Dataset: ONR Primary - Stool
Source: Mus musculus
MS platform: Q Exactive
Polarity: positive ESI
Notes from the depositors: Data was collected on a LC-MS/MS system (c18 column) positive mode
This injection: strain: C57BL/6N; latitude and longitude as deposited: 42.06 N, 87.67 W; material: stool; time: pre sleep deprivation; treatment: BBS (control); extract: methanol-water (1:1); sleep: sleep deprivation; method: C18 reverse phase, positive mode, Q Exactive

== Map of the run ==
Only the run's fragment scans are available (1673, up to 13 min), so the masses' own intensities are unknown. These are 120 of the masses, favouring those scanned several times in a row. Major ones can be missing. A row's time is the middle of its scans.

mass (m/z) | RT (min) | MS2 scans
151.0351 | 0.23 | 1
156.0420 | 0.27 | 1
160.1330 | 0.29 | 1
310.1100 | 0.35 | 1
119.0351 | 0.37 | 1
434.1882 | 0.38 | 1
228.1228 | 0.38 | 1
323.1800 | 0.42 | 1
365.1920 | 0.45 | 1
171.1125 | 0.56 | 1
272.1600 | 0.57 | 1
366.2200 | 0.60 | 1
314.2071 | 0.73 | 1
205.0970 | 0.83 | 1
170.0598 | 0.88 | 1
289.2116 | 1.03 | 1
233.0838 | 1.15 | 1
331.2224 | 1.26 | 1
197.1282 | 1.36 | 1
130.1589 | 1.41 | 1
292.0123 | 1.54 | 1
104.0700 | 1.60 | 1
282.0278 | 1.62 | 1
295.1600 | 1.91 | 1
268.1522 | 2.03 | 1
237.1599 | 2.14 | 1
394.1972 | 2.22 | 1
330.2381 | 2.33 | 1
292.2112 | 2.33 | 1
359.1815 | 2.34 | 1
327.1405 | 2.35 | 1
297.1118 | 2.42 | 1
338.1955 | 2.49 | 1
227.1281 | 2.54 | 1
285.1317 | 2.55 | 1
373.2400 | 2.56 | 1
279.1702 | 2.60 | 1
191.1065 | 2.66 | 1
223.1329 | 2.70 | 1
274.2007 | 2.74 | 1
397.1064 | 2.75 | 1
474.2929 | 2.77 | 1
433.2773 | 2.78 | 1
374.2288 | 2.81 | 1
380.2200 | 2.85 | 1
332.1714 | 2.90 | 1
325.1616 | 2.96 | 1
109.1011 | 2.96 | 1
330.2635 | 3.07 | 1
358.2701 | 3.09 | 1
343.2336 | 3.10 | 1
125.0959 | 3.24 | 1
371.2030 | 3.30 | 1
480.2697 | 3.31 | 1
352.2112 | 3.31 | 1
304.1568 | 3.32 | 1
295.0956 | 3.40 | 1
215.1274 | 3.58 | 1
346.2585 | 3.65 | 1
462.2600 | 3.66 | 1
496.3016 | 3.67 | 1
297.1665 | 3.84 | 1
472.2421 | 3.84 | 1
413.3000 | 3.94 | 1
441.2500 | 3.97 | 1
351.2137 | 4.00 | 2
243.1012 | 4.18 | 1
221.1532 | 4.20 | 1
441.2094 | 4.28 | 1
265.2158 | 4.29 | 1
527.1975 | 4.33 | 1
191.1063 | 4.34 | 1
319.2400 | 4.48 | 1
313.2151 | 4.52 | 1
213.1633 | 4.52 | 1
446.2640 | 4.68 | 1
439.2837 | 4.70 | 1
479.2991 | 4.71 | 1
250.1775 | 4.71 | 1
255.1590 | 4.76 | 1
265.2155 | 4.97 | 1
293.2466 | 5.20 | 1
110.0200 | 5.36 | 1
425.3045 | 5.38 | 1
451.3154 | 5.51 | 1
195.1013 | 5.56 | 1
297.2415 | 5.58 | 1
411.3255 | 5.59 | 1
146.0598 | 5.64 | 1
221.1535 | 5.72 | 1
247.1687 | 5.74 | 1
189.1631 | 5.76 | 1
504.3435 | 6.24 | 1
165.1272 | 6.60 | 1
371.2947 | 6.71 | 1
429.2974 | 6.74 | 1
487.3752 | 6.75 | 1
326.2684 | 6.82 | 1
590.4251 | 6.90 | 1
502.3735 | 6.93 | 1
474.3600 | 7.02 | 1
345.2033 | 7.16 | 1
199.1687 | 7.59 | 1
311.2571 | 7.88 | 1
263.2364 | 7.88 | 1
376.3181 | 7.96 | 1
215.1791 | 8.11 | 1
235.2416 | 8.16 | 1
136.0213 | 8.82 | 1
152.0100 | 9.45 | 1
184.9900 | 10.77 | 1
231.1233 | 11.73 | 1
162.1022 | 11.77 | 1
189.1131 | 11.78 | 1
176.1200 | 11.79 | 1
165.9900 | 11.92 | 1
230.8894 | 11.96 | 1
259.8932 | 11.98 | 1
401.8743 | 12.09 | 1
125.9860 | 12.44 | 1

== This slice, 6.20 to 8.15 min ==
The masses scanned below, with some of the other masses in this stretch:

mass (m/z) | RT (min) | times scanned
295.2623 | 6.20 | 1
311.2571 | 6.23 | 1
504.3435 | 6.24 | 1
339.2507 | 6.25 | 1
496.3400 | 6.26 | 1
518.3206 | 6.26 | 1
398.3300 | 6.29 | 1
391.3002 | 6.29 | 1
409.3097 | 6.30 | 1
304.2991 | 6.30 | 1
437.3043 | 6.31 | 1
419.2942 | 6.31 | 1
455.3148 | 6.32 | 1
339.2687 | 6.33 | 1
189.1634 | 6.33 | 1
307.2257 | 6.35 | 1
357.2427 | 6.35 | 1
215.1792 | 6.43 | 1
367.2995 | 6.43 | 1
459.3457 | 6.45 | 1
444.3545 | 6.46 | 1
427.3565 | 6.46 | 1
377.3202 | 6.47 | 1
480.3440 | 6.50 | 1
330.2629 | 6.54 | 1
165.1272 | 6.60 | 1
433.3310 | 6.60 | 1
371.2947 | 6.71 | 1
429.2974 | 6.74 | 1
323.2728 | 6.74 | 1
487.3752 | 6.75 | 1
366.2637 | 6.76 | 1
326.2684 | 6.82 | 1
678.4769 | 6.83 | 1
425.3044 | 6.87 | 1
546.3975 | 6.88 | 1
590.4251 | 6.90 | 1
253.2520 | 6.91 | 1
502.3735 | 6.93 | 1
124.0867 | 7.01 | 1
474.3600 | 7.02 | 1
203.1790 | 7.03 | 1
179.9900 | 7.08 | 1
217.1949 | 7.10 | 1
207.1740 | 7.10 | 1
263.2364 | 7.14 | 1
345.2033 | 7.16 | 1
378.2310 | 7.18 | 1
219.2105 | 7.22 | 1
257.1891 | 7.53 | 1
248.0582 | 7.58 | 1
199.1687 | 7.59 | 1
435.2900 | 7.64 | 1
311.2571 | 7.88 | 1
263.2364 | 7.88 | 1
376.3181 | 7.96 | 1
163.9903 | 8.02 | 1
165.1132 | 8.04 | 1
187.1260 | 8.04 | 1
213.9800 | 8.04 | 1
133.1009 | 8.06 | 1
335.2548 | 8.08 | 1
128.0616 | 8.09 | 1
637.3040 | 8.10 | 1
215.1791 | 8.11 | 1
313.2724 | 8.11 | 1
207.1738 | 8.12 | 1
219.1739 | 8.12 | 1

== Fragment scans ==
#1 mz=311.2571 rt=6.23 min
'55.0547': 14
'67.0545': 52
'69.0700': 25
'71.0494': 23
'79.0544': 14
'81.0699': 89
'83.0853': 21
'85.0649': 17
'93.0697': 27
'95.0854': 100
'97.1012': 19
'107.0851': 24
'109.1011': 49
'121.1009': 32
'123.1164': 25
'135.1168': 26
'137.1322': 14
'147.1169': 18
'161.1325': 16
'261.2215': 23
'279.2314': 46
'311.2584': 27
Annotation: Ion formula C19H35O3+; adduct and structure open. Class: Fatty Acyls.
Peak formulas, by exact mass:
  55.0547 C4H7+
  67.0545 C5H7+
  69.0700 C5H9+
  71.0494 C4H7O+
  79.0544 C6H7+
  81.0699 C6H9+
  83.0853 C6H11+
  85.0649 C5H9O+
  93.0697 C7H9+
  95.0854 C7H11+
  97.1012 C7H13+
  107.0851 C8H11+
  109.1011 C8H13+
  121.1009 C9H13+
  123.1164 C9H15+
  135.1168 C10H15+
  137.1322 C10H17+
  147.1169 C11H15+
  161.1325 C12H17+
  261.2215 C18H29O+
  279.2314 C18H31O2+
  311.2584 C19H35O3+ precursor

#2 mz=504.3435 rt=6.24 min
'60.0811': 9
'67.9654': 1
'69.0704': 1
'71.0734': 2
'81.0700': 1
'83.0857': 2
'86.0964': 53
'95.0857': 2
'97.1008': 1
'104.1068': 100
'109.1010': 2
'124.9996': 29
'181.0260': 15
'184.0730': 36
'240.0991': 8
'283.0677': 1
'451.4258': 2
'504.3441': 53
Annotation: Ion C26H51NO6P+, likely [M+H]+ of C26H50NO6P; structure open.
Peak formulas, by exact mass:
  60.0811 C3H10N+
  86.0964 C5H12N+
  104.1068 C5H14NO+
  124.9996 C2H6O4P+
  181.0260 C5H10O5P+
  184.0730 C5H15NO4P+
  240.0991 C8H19NO5P+
  504.3441 C26H51NO6P+ precursor

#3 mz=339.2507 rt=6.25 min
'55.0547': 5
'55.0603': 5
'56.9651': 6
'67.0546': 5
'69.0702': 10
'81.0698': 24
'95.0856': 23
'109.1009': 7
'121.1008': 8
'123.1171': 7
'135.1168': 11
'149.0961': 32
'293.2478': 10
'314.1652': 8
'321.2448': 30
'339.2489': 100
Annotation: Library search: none. No formula scored well. Fragments with one fitting formula: 135.1168 C10H15+, 123.1171 C9H15+, 121.1008 C9H13+, 109.1009 C8H13+, 95.0856 C7H11+, 81.0698 C6H9+, 69.0702 C5H9+, 67.0546 C5H7+, 55.0547 C4H7+.

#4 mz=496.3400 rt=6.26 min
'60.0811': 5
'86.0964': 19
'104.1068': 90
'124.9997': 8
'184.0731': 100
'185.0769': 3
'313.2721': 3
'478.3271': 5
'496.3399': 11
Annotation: Lipid: LPC 16:0 (C24H50NO7P, [M+H]+).
Peak formulas, by exact mass:
  60.0811 C3H10N+
  86.0964 C5H12N+
  104.1068 C5H14NO+
  124.9997 C2H6O4P+
  184.0731 C5H15NO4P+
  478.3271 C24H49NO6P+
  496.3399 C24H51NO7P+ precursor

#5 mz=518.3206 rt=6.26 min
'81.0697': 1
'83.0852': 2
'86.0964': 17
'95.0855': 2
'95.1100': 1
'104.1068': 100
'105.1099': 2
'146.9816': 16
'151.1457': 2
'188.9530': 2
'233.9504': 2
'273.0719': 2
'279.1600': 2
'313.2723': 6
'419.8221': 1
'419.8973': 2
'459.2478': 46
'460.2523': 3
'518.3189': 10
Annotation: Comes out with scan 4, and together they fit one molecule, C24H50NO7P, as [M+H]+ there and [M+Na]+ here. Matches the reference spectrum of LPC 16:0: C24H50NO7P, ion [M+Na]+.
Peak formulas, by exact mass:
  86.0964 C5H12N+
  95.0855 C7H11+
  104.1068 C5H14NO+
  146.9816 C2H5NaO4P+
  313.2723 C19H37O3+
  459.2478 C21H41NaO7P+
  518.3189 C24H50NNaO7P+ precursor

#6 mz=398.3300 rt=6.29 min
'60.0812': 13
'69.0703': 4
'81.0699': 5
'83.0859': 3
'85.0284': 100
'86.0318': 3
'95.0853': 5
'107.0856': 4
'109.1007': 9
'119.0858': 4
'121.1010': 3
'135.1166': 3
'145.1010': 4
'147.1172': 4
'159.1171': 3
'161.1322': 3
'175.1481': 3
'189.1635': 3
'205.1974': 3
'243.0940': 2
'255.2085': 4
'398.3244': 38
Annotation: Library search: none. No formula scored well. Fragments with one fitting formula: 109.1007 C8H13+, 95.0853 C7H11+, 85.0284 C4H5O2+, 60.0812 C3H10N+.

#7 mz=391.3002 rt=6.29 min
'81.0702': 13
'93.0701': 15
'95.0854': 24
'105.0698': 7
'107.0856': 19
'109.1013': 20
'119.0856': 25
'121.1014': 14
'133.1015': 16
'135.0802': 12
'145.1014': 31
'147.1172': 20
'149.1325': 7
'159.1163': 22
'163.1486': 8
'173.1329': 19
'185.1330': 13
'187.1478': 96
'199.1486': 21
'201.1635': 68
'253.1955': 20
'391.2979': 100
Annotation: Ion formula probably C28H39O+.
Peak formulas, by exact mass:
  81.0702 C6H9+
  93.0701 C7H9+
  95.0854 C7H11+
  105.0698 C8H9+
  107.0856 C8H11+
  109.1013 C8H13+
  119.0856 C9H11+
  121.1014 C9H13+
  133.1015 C10H13+
  135.0802 C9H11O+
  145.1014 C11H13+
  147.1172 C11H15+
  149.1325 C11H17+
  159.1163 C12H15+
  163.1486 C12H19+
  173.1329 C13H17+
  185.1330 C14H17+
  187.1478 C14H19+
  199.1486 C15H19+
  201.1635 C15H21+
  253.1955 C19H25+
  391.2979 C28H39O+ precursor

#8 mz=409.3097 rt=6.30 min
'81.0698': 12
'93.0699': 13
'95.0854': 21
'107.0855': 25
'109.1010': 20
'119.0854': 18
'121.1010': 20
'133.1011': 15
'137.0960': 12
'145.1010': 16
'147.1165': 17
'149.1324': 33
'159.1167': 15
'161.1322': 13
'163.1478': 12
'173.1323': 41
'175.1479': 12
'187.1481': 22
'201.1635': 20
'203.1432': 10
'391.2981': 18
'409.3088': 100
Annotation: Ion formula C28H41O2+; adduct and structure open.
Peak formulas, by exact mass:
  81.0698 C6H9+
  93.0699 C7H9+
  95.0854 C7H11+
  107.0855 C8H11+
  109.1010 C8H13+
  119.0854 C9H11+
  121.1010 C9H13+
  133.1011 C10H13+
  137.0960 C9H13O+
  145.1010 C11H13+
  147.1165 C11H15+
  149.1324 C11H17+
  159.1167 C12H15+
  161.1322 C12H17+
  163.1478 C12H19+
  173.1323 C13H17+
  175.1479 C13H19+
  187.1481 C14H19+
  201.1635 C15H21+
  203.1432 C14H19O+
  391.2981 C28H39O+
  409.3088 C28H41O2+ precursor

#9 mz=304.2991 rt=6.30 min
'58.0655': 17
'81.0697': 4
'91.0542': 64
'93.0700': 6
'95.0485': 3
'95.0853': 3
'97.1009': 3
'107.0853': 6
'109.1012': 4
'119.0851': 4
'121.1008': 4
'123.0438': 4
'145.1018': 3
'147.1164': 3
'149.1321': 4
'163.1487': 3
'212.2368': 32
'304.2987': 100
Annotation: Ion formula C21H38N+; adduct and structure open. Class: Benzene and substituted derivatives.
Peak formulas, by exact mass:
  58.0655 C3H8N+
  81.0697 C6H9+
  91.0542 C7H7+
  93.0700 C7H9+
  95.0853 C7H11+
  97.1009 C7H13+
  107.0853 C8H11+
  109.1012 C8H13+
  119.0851 C9H11+
  121.1008 C9H13+
  145.1018 C11H13+
  147.1164 C11H15+
  149.1321 C11H17+
  163.1487 C12H19+
  212.2368 C14H30N+
  304.2987 C21H38N+ precursor

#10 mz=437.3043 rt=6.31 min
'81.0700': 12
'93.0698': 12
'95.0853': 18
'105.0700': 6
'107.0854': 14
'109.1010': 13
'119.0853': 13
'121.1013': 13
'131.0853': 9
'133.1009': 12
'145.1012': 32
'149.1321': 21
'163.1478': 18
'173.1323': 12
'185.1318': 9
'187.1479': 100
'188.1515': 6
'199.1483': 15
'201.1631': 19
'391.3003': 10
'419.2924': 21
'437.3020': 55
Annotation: Ion formula C29H41O3+; adduct and structure open.
Peak formulas, by exact mass:
  81.0700 C6H9+
  93.0698 C7H9+
  95.0853 C7H11+
  105.0700 C8H9+
  107.0854 C8H11+
  109.1010 C8H13+
  119.0853 C9H11+
  121.1013 C9H13+
  131.0853 C10H11+
  133.1009 C10H13+
  145.1012 C11H13+
  149.1321 C11H17+
  163.1478 C12H19+
  173.1323 C13H17+
  185.1318 C14H17+
  187.1479 C14H19+
  199.1483 C15H19+
  201.1631 C15H21+
  391.3003 C28H39O+
  419.2924 C29H39O2+
  437.3020 C29H41O3+ precursor

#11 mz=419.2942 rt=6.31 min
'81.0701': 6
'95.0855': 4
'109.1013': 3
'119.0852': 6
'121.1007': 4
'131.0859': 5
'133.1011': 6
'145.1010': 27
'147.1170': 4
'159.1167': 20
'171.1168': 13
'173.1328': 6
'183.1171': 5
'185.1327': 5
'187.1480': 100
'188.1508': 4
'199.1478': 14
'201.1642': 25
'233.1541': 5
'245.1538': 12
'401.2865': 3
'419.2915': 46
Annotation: Ion formula probably C29H39O2+. Another ion of the same compound would help confirm this.
Peak formulas, by exact mass:
  81.0701 C6H9+
  119.0852 C9H11+
  131.0859 C10H11+
  133.1011 C10H13+
  145.1010 C11H13+
  147.1170 C11H15+
  159.1167 C12H15+
  171.1168 C13H15+
  173.1328 C13H17+
  183.1171 C14H15+
  185.1327 C14H17+
  187.1480 C14H19+
  199.1478 C15H19+
  201.1642 C15H21+
  233.1541 C15H21O2+
  245.1538 C16H21O2+
  419.2915 C29H39O2+ precursor

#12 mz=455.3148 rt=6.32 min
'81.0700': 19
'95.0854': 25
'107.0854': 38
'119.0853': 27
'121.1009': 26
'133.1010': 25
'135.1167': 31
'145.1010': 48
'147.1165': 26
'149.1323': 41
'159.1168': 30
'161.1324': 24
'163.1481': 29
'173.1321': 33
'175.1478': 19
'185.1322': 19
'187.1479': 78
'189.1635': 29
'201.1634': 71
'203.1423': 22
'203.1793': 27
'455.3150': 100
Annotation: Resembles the [M+H-H2O]+ spectrum of Asiatic Acid (CC1CCC2(C(=O)O)CCC3(C)C(=CCC4C5(C)CC(O)C(O)C(C)(CO)C5CCC43C)C2C1C, m/z 471.3469); the precursor differs by -CH4. Ion formula C29H43O4+. The scaffold is a hypothesis.
Peak formulas, by exact mass:
  81.0700 C6H9+
  95.0854 C7H11+
  107.0854 C8H11+
  119.0853 C9H11+
  121.1009 C9H13+
  133.1010 C10H13+
  135.1167 C10H15+
  145.1010 C11H13+
  147.1165 C11H15+
  149.1323 C11H17+
  159.1168 C12H15+
  161.1324 C12H17+
  163.1481 C12H19+
  173.1321 C13H17+
  175.1478 C13H19+
  185.1322 C14H17+
  187.1479 C14H19+
  189.1635 C14H21+
  201.1634 C15H21+
  203.1423 C14H19O+
  203.1793 C15H23+
  455.3150 C29H43O4+ precursor

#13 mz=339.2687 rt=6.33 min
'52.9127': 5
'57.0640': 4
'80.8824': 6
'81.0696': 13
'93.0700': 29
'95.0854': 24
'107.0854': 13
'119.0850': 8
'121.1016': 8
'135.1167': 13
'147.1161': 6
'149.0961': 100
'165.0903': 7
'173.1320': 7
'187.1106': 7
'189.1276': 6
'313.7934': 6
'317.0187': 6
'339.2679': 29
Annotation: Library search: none. Formula candidates: C24H35O+, score 0.42. Fragments with one fitting formula: 173.1320 C13H17+, 149.0961 C10H13O+, 147.1161 C11H15+, 135.1167 C10H15+, 121.1016 C9H13+, 119.0850 C9H11+, 107.0854 C8H11+, 95.0854 C7H11+, 93.0700 C7H9+, 81.0696 C6H9+.

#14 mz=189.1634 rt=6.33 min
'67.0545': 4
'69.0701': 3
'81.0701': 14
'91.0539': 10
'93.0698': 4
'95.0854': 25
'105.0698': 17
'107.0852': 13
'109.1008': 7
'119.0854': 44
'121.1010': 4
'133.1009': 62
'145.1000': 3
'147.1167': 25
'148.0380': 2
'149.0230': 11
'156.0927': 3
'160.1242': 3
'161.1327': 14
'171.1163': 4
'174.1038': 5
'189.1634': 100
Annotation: Ion formula C14H21+; adduct and structure open.
Peak formulas, by exact mass:
  67.0545 C5H7+
  69.0701 C5H9+
  81.0701 C6H9+
  91.0539 C7H7+
  93.0698 C7H9+
  95.0854 C7H11+
  105.0698 C8H9+
  107.0852 C8H11+
  109.1008 C8H13+
  119.0854 C9H11+
  121.1010 C9H13+
  133.1009 C10H13+
  147.1167 C11H15+
  161.1327 C12H17+
  189.1634 C14H21+ precursor

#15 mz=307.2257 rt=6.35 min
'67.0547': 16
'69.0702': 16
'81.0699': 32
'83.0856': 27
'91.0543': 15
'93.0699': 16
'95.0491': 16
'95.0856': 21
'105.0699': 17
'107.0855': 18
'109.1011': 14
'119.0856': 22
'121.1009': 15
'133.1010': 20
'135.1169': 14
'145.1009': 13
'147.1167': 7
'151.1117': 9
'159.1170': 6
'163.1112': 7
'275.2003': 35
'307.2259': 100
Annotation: Ion formula C19H31O3+; adduct and structure open.
Peak formulas, by exact mass:
  67.0547 C5H7+
  69.0702 C5H9+
  81.0699 C6H9+
  83.0856 C6H11+
  91.0543 C7H7+
  93.0699 C7H9+
  95.0491 C6H7O+
  95.0856 C7H11+
  105.0699 C8H9+
  107.0855 C8H11+
  109.1011 C8H13+
  119.0856 C9H11+
  121.1009 C9H13+
  133.1010 C10H13+
  135.1169 C10H15+
  145.1009 C11H13+
  147.1167 C11H15+
  151.1117 C10H15O+
  159.1170 C12H15+
  163.1112 C11H15O+
  275.2003 C18H27O2+
  307.2259 C19H31O3+ precursor

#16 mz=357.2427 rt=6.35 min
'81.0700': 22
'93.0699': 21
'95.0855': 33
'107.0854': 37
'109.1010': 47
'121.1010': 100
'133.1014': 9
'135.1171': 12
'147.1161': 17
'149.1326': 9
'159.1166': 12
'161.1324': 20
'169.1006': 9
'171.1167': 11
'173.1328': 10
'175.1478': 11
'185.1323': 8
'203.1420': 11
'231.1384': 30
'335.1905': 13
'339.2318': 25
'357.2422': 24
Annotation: Ion formula C23H33O3+; adduct and structure open.
Peak formulas, by exact mass:
  81.0700 C6H9+
  93.0699 C7H9+
  95.0855 C7H11+
  107.0854 C8H11+
  109.1010 C8H13+
  121.1010 C9H13+
  133.1014 C10H13+
  135.1171 C10H15+
  147.1161 C11H15+
  149.1326 C11H17+
  159.1166 C12H15+
  161.1324 C12H17+
  169.1006 C13H13+
  171.1167 C13H15+
  173.1328 C13H17+
  175.1478 C13H19+
  185.1323 C14H17+
  203.1420 C14H19O+
  231.1384 C15H19O2+
  339.2318 C23H31O2+
  357.2422 C23H33O3+ precursor

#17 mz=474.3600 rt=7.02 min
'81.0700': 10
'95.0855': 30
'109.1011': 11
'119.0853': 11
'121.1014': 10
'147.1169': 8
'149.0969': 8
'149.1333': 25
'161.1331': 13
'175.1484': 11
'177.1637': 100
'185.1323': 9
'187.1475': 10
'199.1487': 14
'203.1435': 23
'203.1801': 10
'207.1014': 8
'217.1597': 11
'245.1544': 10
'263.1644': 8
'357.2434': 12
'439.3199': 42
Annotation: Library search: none. No formula scored well. Fragments with one fitting formula: 147.1169 C11H15+, 121.1014 C9H13+, 119.0853 C9H11+, 109.1011 C8H13+, 95.0855 C7H11+, 81.0700 C6H9+.

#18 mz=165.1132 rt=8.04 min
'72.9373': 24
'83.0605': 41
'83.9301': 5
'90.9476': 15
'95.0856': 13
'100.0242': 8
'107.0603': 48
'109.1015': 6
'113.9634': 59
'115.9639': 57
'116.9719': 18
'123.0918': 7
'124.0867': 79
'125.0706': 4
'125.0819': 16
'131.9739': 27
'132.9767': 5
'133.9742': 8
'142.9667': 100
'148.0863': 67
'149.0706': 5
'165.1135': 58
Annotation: Ion formula probably C8H13N4+.

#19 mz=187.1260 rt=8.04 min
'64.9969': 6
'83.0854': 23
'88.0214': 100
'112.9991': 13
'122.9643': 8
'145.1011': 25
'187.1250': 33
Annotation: Tentatively 3-cyclohexyl-1,1-dimethylthiourea, CN(C)C(=S)NC1CCCCC1 (C9H18N2S, [M+H]+). A better scan would help confirm this.
Structure candidates for C9H18N2S [M+H]+, most likely first:
  3-cyclohexyl-1,1-dimethylthiourea, CN(C)C(=S)NC1CCCCC1 (0.50)
  other (0.50)
Peak formulas, by exact mass:
  83.0854 C6H11+
  88.0214 C3H6NS+
  187.1250 C9H19N2S+ precursor

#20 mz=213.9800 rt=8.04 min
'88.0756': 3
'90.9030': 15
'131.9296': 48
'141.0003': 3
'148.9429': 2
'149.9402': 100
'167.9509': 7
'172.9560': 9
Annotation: Reads as inorganic or metal-containing ion.

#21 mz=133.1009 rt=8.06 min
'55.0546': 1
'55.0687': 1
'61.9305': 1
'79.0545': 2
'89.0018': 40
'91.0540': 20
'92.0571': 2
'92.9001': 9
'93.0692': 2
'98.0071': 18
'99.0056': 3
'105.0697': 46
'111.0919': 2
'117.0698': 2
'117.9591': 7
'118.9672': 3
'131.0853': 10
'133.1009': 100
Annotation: Ion formula C10H13+; adduct and structure open.

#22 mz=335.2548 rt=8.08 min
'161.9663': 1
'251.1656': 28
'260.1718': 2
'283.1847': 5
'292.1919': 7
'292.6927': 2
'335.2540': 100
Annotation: Ion formula probably C17H31N6O+. A better scan would help confirm this.

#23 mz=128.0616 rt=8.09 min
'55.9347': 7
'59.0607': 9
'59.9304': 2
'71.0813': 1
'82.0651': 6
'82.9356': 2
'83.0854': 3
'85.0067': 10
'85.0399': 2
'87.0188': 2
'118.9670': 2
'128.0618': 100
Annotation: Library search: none. No formula scored well.

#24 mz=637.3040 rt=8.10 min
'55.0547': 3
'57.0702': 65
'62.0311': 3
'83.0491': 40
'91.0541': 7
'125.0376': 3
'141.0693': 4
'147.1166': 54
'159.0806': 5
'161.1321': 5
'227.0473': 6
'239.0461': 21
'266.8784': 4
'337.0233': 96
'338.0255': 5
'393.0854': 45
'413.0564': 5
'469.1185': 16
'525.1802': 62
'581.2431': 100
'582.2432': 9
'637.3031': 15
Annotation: Tentatively CC(C)(C)c1ccc(OP2(=O)OCC3(CO2)COP(=O)(Oc2ccc(C(C)(C)C)cc2C(C)(C)C)OC3)c(C(C)(C)C)c1 (C33H50O8P2, [M+H]+). Class: Organic phosphoric acids and derivatives.
Structure candidates for C33H50O8P2 [M+H]+, most likely first:
  CC(C)(C)c1ccc(OP2(=O)OCC3(CO2)COP(=O)(Oc2ccc(C(C)(C)C)cc2C(C)(C)C)OC3)c(C(C)(C)C)c1 (0.64)
  other (0.36)
Peak formulas, by exact mass:
  57.0702 C4H9+
  83.0491 C5H7O+
  91.0541 C7H7+
  141.0693 C11H9+
  147.1166 C11H15+
  159.0806 C11H11O+
  161.1321 C12H17+
  227.0473 C10H12O4P+
  239.0461 C11H12O4P+
  337.0233 C11H15O8P2+
  393.0854 C15H23O8P2+
  469.1185 C21H27O8P2+
  525.1802 C25H35O8P2+
  581.2431 C29H43O8P2+
  637.3031 C33H51O8P2+ precursor

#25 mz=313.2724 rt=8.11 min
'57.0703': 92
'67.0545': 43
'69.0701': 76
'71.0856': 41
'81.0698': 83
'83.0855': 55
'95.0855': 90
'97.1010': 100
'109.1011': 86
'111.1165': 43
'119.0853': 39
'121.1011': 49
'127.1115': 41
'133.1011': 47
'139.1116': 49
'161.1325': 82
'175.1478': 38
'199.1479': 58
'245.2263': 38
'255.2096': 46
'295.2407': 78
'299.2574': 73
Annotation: Likely the lipid FA 18:1;O methyl ester (C19H36O3, [M+H]+).
Peak formulas, by exact mass:
  57.0703 C4H9+
  67.0545 C5H7+
  69.0701 C5H9+
  71.0856 C5H11+
  81.0698 C6H9+
  83.0855 C6H11+
  95.0855 C7H11+
  97.1010 C7H13+
  109.1011 C8H13+
  111.1165 C8H15+
  119.0853 C9H11+
  121.1011 C9H13+
  127.1115 C8H15O+
  133.1011 C10H13+
  139.1116 C9H15O+
  161.1325 C12H17+
  245.2263 C18H29+
  299.2574 C18H35O3+

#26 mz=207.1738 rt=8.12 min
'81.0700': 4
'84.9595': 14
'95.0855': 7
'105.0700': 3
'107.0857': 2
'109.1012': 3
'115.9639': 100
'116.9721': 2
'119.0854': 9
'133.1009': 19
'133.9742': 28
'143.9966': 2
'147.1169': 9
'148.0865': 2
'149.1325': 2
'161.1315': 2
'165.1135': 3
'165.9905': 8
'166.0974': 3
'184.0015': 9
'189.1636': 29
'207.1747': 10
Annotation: Ion C14H23O+, likely [M+H]+ of C14H22O; structure open. Some main peaks are unassigned, so the spectrum may be mixed.

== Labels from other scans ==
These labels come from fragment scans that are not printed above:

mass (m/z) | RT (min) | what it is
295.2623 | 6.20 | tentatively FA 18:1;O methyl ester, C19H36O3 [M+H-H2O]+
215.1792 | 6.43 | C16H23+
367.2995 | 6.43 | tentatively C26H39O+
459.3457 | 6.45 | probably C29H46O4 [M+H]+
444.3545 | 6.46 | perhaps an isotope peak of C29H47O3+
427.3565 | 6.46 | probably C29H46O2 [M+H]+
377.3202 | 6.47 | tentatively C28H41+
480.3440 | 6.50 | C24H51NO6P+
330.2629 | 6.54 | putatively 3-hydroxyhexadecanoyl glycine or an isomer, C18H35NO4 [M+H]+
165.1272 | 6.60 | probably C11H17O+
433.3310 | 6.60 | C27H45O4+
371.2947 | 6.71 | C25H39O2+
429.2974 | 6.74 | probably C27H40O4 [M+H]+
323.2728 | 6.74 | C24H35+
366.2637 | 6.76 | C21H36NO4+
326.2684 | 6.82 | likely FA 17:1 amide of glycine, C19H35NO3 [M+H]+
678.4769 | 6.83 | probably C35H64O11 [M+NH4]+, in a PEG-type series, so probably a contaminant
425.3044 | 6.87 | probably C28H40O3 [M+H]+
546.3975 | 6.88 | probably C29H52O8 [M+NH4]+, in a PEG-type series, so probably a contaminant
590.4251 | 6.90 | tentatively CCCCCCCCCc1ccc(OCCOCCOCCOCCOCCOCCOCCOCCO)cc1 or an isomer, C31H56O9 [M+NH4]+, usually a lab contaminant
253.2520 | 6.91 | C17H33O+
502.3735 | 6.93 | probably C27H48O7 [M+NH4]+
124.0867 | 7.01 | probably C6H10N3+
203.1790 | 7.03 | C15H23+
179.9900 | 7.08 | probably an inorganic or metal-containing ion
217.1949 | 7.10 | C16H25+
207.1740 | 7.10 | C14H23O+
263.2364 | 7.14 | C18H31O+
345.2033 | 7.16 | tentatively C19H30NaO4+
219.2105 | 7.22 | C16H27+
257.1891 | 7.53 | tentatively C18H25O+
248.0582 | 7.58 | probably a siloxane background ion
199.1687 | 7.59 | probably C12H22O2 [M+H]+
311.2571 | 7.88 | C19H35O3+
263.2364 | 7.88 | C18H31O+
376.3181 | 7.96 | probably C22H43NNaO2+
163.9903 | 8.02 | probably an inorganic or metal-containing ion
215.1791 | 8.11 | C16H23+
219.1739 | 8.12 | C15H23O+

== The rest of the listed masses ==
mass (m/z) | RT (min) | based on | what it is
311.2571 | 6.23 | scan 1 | C19H35O3+
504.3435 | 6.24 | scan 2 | probably C26H50NO6P [M+H]+
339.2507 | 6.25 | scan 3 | unknown
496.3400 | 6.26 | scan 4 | LPC 16:0, C24H50NO7P [M+H]+
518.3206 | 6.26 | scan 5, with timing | probably [M+Na]+ of the molecule that gives 496.3400 (LPC 16:0)
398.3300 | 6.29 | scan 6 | unknown
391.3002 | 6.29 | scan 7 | tentatively C28H39O+
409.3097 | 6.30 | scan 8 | C28H41O2+
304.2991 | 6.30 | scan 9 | C21H38N+
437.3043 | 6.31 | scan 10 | C29H41O3+
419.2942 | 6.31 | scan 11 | tentatively C29H39O2+
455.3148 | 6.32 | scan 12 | C29H43O4+
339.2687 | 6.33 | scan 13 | unknown
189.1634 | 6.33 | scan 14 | C14H21+
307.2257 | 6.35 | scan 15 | C19H31O3+
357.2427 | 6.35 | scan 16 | C23H33O3+
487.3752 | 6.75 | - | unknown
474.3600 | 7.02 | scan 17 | unknown
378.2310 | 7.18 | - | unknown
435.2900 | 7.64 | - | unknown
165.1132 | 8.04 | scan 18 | tentatively C8H13N4+
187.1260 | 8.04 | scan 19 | tentatively 3-cyclohexyl-1,1-dimethylthiourea, C9H18N2S [M+H]+
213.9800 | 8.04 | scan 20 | probably an inorganic or metal-containing ion
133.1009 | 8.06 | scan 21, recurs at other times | probably C10H13+ (perhaps background, or a peak's tail)
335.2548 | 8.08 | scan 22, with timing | tentatively C17H31N6O+, though it may just be [M+Na]+ of the molecule that gives 313.2724 (likely FA 18:1;O methyl ester)
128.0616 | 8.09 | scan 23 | unknown
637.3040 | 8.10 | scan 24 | tentatively CC(C)(C)c1ccc(OP2(=O)OCC3(CO2)COP(=O)(Oc2ccc(C(C)(C)C)cc2C(C)(C)C)OC3)c(C(C)(C)C)c1, C33H50O8P2 [M+H]+, usually a lab contaminant
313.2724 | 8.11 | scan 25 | likely FA 18:1;O methyl ester, C19H36O3 [M+H]+
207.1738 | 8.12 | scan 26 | probably C14H22O [M+H]+ (the spectrum may be mixed)

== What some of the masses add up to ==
- At 6.26 min, 2 masses probably come from one molecule, LPC 16:0 (C24H50NO7P): 496.3400 [M+H]+ and 518.3206 [M+Na]+.